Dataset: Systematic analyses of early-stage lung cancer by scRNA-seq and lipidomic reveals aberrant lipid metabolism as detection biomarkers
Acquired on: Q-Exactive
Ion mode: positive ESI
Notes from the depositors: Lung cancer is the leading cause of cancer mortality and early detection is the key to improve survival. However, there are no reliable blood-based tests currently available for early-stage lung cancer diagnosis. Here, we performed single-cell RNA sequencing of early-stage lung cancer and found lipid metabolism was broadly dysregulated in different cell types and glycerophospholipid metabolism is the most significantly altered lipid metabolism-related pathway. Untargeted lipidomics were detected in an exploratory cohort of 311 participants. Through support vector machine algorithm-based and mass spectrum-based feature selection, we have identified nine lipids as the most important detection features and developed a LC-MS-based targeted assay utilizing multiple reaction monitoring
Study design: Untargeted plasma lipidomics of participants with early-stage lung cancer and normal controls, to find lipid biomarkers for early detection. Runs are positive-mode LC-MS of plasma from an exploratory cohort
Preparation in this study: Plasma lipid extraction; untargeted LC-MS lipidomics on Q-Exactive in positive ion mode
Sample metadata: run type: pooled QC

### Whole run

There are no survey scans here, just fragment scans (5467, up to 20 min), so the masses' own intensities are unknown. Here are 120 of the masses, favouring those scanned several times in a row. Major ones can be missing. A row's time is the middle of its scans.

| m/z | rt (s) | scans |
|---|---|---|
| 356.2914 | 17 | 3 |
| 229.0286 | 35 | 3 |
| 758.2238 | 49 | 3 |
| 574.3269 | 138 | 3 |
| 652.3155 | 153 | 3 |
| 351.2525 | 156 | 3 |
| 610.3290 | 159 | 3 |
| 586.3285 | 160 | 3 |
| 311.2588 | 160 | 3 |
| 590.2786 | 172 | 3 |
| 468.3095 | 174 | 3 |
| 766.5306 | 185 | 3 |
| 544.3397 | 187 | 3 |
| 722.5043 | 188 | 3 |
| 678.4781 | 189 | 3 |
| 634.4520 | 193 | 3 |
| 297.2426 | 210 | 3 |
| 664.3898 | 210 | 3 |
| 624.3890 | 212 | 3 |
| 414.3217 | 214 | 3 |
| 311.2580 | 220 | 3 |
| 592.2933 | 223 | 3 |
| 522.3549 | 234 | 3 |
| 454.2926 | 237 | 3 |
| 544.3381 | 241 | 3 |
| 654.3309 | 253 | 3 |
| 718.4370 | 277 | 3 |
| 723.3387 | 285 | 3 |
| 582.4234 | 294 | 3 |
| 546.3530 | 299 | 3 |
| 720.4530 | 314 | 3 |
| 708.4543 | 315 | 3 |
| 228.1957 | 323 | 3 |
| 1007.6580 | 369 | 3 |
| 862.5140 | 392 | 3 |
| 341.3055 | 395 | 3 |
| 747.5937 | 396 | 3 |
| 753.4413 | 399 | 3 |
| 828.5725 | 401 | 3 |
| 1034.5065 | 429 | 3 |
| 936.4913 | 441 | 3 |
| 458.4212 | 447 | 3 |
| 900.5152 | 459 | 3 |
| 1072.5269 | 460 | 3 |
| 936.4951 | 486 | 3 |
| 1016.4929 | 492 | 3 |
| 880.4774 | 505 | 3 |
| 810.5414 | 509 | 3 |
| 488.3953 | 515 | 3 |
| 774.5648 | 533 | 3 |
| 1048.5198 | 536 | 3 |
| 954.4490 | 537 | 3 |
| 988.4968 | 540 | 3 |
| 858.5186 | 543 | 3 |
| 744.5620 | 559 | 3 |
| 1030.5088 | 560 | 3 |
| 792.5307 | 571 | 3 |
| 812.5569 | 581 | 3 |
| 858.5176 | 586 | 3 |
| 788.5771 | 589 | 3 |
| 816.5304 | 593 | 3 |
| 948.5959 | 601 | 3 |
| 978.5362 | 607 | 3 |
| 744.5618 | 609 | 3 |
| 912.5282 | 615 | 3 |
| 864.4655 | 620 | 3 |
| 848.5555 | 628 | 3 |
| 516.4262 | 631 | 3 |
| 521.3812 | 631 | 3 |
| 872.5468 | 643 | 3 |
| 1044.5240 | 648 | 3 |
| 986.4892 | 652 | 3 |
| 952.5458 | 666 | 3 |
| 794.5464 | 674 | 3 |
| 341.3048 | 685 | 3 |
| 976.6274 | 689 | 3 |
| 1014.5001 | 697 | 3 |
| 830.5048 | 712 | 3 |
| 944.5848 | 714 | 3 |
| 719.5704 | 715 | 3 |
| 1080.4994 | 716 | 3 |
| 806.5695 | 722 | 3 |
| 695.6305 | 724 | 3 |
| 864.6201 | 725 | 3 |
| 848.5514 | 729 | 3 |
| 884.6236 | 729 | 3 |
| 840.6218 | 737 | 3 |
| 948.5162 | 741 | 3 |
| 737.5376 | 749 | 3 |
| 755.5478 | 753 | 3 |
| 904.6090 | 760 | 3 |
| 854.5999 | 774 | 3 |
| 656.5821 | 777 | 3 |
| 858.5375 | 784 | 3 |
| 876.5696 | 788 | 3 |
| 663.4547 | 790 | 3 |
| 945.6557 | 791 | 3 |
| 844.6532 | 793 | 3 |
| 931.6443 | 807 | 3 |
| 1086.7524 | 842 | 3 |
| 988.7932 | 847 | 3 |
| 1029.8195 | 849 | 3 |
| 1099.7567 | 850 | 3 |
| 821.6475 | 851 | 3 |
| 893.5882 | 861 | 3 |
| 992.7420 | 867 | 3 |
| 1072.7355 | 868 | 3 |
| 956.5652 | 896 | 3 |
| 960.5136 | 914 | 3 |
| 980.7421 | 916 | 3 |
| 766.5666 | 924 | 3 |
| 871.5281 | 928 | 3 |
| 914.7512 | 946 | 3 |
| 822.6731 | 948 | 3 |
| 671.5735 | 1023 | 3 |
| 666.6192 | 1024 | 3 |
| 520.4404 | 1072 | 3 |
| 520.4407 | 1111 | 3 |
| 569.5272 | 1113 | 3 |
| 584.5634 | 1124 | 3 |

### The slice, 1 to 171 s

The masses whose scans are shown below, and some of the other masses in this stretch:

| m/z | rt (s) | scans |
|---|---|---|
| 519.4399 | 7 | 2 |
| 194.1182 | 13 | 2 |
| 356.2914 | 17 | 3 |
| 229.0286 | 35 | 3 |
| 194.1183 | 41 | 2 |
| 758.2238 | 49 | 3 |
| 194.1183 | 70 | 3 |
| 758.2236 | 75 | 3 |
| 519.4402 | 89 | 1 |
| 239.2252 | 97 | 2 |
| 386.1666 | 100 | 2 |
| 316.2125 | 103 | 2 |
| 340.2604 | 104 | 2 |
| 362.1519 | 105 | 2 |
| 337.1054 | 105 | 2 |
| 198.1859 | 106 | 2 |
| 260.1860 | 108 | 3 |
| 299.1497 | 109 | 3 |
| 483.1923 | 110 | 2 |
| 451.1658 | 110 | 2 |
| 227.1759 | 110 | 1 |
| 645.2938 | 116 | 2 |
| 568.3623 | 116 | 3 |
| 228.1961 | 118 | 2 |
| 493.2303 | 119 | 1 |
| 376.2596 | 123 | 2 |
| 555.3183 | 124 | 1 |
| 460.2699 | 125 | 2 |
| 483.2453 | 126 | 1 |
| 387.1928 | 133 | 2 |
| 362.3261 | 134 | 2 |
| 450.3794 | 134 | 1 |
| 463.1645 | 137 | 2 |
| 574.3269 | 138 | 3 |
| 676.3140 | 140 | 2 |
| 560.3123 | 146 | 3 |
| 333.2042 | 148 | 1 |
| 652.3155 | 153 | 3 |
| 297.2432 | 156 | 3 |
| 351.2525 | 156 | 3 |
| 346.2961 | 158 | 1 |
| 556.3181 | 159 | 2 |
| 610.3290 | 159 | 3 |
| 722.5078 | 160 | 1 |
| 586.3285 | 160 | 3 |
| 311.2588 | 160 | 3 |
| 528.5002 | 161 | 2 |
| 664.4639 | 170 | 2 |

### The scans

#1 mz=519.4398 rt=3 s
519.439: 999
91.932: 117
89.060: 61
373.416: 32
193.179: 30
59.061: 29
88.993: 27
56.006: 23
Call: The ion is C31H60NaO4+. This ion alone may not settle the call.

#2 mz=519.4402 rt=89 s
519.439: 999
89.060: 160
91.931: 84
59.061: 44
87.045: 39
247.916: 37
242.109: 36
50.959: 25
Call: Tentative composition C31H60NaO4+. This ion alone may not settle the call.

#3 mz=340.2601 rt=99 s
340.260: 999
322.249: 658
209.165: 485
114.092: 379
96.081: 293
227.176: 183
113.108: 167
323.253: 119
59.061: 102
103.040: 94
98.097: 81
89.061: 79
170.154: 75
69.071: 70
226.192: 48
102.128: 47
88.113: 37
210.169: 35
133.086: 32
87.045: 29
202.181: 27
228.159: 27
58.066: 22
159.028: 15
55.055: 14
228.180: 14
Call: Likely O=C1CCCCCNC(=O)CCCCCNC(=O)CCCCCN1 (C18H33N3O3, [M+H]+). (p = 0.73). Likely class: Lactams.
Structure candidates for C18H33N3O3 [M+H]+, most likely first: 0.73 O=C1CCCCCNC(=O)CCCCCNC(=O)CCCCCN1; 0.27 none of these
Assigned peaks: 340.260 = precursor; 322.249 = C18H32N3O2+ (H2O lost); 228.159 = C12H22NO3+ (C6H12N2 lost); 227.176 = C12H23N2O2+ (C6H11NO lost); 226.192 = C12H24N3O+ (C6H10O2 lost); 209.165 = C12H21N2O+ (C6H13NO2 lost); 202.181 = C11H24NO2+ (C7H10N2O lost); 170.154 = C10H20NO+ (C8H14N2O2 lost); 114.092 = C6H12NO+; 113.108 = C6H13N2+; 103.040 = C4H7O3+; 102.128 = C6H16N+; 98.097 = C6H12N+; 96.081 = C6H10N+; 88.113 = C5H14N+; 87.045 = C4H7O2+; 69.071 = C5H9+; 59.061 = C2H7N2+

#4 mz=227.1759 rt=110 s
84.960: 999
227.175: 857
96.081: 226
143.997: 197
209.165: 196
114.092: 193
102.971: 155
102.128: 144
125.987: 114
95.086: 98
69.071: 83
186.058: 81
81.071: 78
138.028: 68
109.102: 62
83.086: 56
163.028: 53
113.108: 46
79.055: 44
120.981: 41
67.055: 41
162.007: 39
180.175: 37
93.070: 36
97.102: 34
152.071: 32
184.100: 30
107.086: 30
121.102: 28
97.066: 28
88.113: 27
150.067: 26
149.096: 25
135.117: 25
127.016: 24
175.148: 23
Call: Tentative composition C12H23N2O2+. The call may need more than this one scan.

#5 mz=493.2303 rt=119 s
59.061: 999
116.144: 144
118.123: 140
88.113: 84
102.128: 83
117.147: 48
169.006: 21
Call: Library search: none. Formula candidates: C21H38N2O9P+ 0.11. By mass alone: 118.123 C6H16NO+, 116.144 C7H18N+, 102.128 C6H16N+, 88.113 C5H14N+, 59.061 C2H7N2+.

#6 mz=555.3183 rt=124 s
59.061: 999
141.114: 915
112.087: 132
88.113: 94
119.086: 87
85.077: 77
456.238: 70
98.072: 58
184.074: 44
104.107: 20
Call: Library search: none. Formula: undetermined. By mass alone: 119.086 C9H11+, 88.113 C5H14N+, 85.077 C4H9N2+, 59.061 C2H7N2+.

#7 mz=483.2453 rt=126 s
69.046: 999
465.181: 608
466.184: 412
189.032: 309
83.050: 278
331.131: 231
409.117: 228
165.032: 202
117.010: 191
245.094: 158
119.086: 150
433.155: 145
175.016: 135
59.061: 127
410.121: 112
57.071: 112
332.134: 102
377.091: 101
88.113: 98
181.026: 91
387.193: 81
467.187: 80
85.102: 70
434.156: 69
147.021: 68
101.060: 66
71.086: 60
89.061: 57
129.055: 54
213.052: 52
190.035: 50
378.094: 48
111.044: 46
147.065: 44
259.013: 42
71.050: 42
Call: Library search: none. Formula: undetermined. By mass alone: 119.086 C9H11+, 89.061 C4H9O2+, 88.113 C5H14N+, 85.102 C6H13+, 71.086 C5H11+, 69.046 C3H5N2+, 59.061 C2H7N2+, 57.071 C4H9+.

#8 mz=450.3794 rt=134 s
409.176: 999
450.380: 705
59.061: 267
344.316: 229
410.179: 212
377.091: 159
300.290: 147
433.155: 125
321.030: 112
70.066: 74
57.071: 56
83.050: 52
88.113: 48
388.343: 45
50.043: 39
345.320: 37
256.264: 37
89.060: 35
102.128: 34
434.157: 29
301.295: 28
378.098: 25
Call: Tentative composition C24H52NO6+. Some main peaks are unassigned, so the spectrum may be mixed.

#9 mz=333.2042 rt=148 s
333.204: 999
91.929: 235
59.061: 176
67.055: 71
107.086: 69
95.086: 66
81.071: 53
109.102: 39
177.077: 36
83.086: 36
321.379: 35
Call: The ion is C18H30NaO4+. This ion alone may not settle the call.

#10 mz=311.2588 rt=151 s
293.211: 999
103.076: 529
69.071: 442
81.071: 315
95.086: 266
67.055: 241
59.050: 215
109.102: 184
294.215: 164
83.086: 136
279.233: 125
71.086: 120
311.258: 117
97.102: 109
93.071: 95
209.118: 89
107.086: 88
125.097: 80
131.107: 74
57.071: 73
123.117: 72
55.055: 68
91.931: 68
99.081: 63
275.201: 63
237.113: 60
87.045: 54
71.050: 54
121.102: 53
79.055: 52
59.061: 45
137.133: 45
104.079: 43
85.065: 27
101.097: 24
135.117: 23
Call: The ion is C19H35O3+. (p = 0.99).
Assigned peaks: 311.258 = precursor; 279.233 = C18H31O2+ (CH4O lost); 137.133 = C10H17+ (C9H18O3 lost); 131.107 = C7H15O2+ (C12H20O lost); 125.097 = C8H13O+ (C11H22O2 lost); 123.117 = C9H15+ (C10H20O3 lost); 121.102 = C9H13+ (C10H22O3 lost); 109.102 = C8H13+; 107.086 = C8H11+; 103.076 = C5H11O2+; 99.081 = C6H11O+; 97.102 = C7H13+; 95.086 = C7H11+; 93.071 = C7H9+; 87.045 = C4H7O2+; 83.086 = C6H11+; 81.071 = C6H9+; 79.055 = C6H7+; 71.086 = C5H11+; 71.050 = C4H7O+; 69.071 = C5H9+; 67.055 = C5H7+; 59.050 = C3H7O+; 57.071 = C4H9+; 55.055 = C4H7+

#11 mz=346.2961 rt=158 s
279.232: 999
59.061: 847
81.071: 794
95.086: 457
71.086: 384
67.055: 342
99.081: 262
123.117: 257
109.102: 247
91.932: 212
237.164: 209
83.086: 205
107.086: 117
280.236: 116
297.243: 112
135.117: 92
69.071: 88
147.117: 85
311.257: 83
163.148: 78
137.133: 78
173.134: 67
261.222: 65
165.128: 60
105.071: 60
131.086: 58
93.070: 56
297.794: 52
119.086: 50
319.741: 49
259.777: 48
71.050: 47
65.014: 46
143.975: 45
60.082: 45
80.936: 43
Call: Tentatively the lipid FA 19:1;O2 (C19H36O4, [M+NH4]+). (p = 0.51).
Assigned peaks: 311.257 = C19H35O3+ (H2O + NH3 lost); 297.243 = C18H33O3+; 279.232 = C18H31O2+; 261.222 = C18H29O+; 173.134 = C13H17+; 165.128 = C11H17O+; 147.117 = C11H15+; 137.133 = C10H17+; 135.117 = C10H15+; 131.086 = C10H11+; 123.117 = C9H15+; 119.086 = C9H11+; 109.102 = C8H13+; 107.086 = C8H11+; 105.071 = C8H9+; 99.081 = C6H11O+; 95.086 = C7H11+; 93.070 = C7H9+; 83.086 = C6H11+; 81.071 = C6H9+; 71.086 = C5H11+; 71.050 = C4H7O+; 69.071 = C5H9+; 67.055 = C5H7+

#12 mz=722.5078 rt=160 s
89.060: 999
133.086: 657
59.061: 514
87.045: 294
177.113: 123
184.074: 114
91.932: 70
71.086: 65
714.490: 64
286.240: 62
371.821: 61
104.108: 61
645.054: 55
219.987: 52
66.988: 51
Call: Likely formula C37H68O12 ([M+NH4]+, ion C37H72NO12+). A better scan would help confirm this. (p = 0.72).
Structure candidates for C37H68O12 [M+NH4]+, most likely first: 0.36 CCCCCCCCCc1ccc(OCCOCCOCCOCCOCCOCCOCCOCCOCCOCCOCCO)cc1; 0.64 none of these
Assigned peaks: 286.240 = C16H32NO3+; 177.113 = C8H17O4+; 133.086 = C6H13O3+; 89.060 = C4H9O2+; 87.045 = C4H7O2+; 71.086 = C5H11+

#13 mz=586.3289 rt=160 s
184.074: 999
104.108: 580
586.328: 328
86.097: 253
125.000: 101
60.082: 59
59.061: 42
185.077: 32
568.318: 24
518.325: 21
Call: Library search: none. Formula: undetermined. By mass alone: 104.108 C5H14NO+, 86.097 C5H12N+, 60.082 C3H10N+. Commonly read as 104.108 (choline), though other structures fit.

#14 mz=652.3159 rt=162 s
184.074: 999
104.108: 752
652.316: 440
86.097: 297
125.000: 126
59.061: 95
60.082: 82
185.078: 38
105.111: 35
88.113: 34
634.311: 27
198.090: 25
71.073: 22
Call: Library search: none. Formula: undetermined. By mass alone: 104.108 C5H14NO+, 86.097 C5H12N+, 60.082 C3H10N+, 59.061 C2H7N2+. Commonly read as 104.108 (choline), though other structures fit.

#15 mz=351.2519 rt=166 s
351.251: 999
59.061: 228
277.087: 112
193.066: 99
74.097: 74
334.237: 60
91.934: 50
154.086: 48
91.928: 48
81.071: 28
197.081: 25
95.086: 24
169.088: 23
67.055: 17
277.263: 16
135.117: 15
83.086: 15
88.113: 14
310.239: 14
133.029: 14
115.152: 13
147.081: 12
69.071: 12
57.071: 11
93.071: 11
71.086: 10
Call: Comes out with scan 11, and together they fit one molecule, C19H36O4, as [M+NH4]+ there and [M+Na]+ here. Without that clue: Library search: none. Formula: undetermined. By mass alone: 95.086 C7H11+, 88.113 C5H14N+, 83.086 C6H11+, 81.071 C6H9+, 74.097 C4H12N+, 69.071 C5H9+, 67.055 C5H7+, 59.061 C2H7N2+.

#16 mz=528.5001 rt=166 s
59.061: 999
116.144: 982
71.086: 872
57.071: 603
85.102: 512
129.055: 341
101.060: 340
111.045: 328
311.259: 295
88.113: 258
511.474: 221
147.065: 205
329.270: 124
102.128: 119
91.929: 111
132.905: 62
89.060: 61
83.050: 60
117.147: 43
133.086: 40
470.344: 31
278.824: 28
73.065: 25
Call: The ion is C32H66NO4+. (p = 0.95). Likely class: Fatty Acyls.
Assigned peaks: 511.474 = C32H63O4+ (NH3 lost); 329.270 = C19H37O4+ (C13H29N lost); 147.065 = C6H11O4+; 129.055 = C6H9O3+; 111.045 = C6H7O2+; 101.060 = C5H9O2+; 85.102 = C6H13+; 83.050 = C5H7O+; 71.086 = C5H11+; 57.071 = C4H9+

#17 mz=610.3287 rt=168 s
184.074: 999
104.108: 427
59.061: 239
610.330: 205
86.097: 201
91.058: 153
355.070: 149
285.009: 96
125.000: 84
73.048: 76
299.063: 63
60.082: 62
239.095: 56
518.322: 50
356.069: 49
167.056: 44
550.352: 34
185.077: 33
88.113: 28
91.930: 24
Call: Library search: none. Formula: undetermined. By mass alone: 104.108 C5H14NO+, 86.097 C5H12N+, 60.082 C3H10N+, 59.061 C2H7N2+. Commonly read as 104.108 (choline), though other structures fit.

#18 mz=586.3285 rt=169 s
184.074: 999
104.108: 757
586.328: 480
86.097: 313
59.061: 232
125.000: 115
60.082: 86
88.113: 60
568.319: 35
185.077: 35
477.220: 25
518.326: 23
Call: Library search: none. Formula: undetermined. By mass alone: 104.108 C5H14NO+, 88.113 C5H14N+, 86.097 C5H12N+, 60.082 C3H10N+, 59.061 C2H7N2+. Commonly read as 104.108 (choline), though other structures fit.

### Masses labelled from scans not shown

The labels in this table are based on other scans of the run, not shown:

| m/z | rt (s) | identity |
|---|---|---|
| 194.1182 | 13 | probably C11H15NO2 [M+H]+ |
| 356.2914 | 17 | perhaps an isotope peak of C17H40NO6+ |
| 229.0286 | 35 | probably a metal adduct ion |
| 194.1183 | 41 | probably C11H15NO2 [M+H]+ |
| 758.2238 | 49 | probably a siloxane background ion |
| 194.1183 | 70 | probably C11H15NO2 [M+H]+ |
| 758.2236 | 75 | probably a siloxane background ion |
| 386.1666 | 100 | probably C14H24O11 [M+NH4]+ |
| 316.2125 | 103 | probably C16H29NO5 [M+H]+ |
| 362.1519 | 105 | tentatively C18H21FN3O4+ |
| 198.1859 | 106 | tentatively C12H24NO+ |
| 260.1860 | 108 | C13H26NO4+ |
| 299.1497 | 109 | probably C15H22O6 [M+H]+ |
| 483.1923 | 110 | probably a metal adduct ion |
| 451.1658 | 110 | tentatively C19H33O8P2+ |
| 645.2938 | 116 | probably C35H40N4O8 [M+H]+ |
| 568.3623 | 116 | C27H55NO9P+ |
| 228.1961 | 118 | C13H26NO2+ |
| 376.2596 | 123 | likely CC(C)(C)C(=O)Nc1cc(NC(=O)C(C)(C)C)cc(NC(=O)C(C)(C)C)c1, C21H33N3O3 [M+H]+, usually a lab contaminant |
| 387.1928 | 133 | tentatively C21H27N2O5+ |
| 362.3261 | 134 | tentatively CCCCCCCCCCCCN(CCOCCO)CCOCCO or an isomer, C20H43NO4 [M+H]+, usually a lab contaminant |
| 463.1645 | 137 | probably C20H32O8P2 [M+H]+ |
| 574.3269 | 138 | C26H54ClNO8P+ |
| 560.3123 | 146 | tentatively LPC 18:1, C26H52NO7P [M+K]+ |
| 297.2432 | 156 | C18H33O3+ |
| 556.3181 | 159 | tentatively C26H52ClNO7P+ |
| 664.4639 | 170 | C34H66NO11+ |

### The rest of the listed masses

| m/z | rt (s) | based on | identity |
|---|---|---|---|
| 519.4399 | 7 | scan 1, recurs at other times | probably C31H60NaO4+ (perhaps background, or a peak's tail) |
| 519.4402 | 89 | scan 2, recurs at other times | tentatively C31H60NaO4+ (perhaps background, or a peak's tail) |
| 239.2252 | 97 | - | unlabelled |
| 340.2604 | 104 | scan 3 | likely O=C1CCCCCNC(=O)CCCCCNC(=O)CCCCCN1, C18H33N3O3 [M+H]+, usually a lab contaminant |
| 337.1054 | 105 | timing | probably [M+K]+ of the molecule that gives 299.1497 (C15H22O6) |
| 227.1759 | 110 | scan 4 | tentatively C12H23N2O2+ |
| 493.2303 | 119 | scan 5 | unlabelled |
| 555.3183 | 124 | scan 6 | unlabelled |
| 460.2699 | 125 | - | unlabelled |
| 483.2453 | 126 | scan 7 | unlabelled |
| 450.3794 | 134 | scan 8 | tentatively C24H52NO6+ (the spectrum may be mixed) |
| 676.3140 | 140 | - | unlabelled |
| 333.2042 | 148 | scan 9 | probably C18H30NaO4+ |
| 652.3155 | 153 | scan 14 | unlabelled |
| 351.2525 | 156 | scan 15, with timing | probably [M+Na]+ of the molecule that gives 346.2961 (tentatively FA 19:1;O2) |
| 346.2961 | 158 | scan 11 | tentatively FA 19:1;O2, C19H36O4 [M+NH4]+ |
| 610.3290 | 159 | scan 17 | unlabelled |
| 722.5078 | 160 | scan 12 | probably C37H68O12 [M+NH4]+, in a PEG-type series, so probably a contaminant |
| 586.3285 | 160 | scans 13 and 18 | unlabelled |
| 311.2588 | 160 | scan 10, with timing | probably [M+H-H2O]+ of the molecule that gives 346.2961 (tentatively FA 19:1;O2) |
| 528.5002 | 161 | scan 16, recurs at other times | C32H66NO4+ (perhaps background, or a peak's tail) |

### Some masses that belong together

- At 109 s, 2 masses probably come from one molecule, C15H22O6: 299.1497 [M+H]+ and 337.1054 [M+K]+.
- At 158 s, 3 masses probably come from one molecule, tentatively FA 19:1;O2 (C19H36O4): 346.2961 [M+NH4]+, 351.2525 [M+Na]+ and 311.2588 [M+H-H2O]+.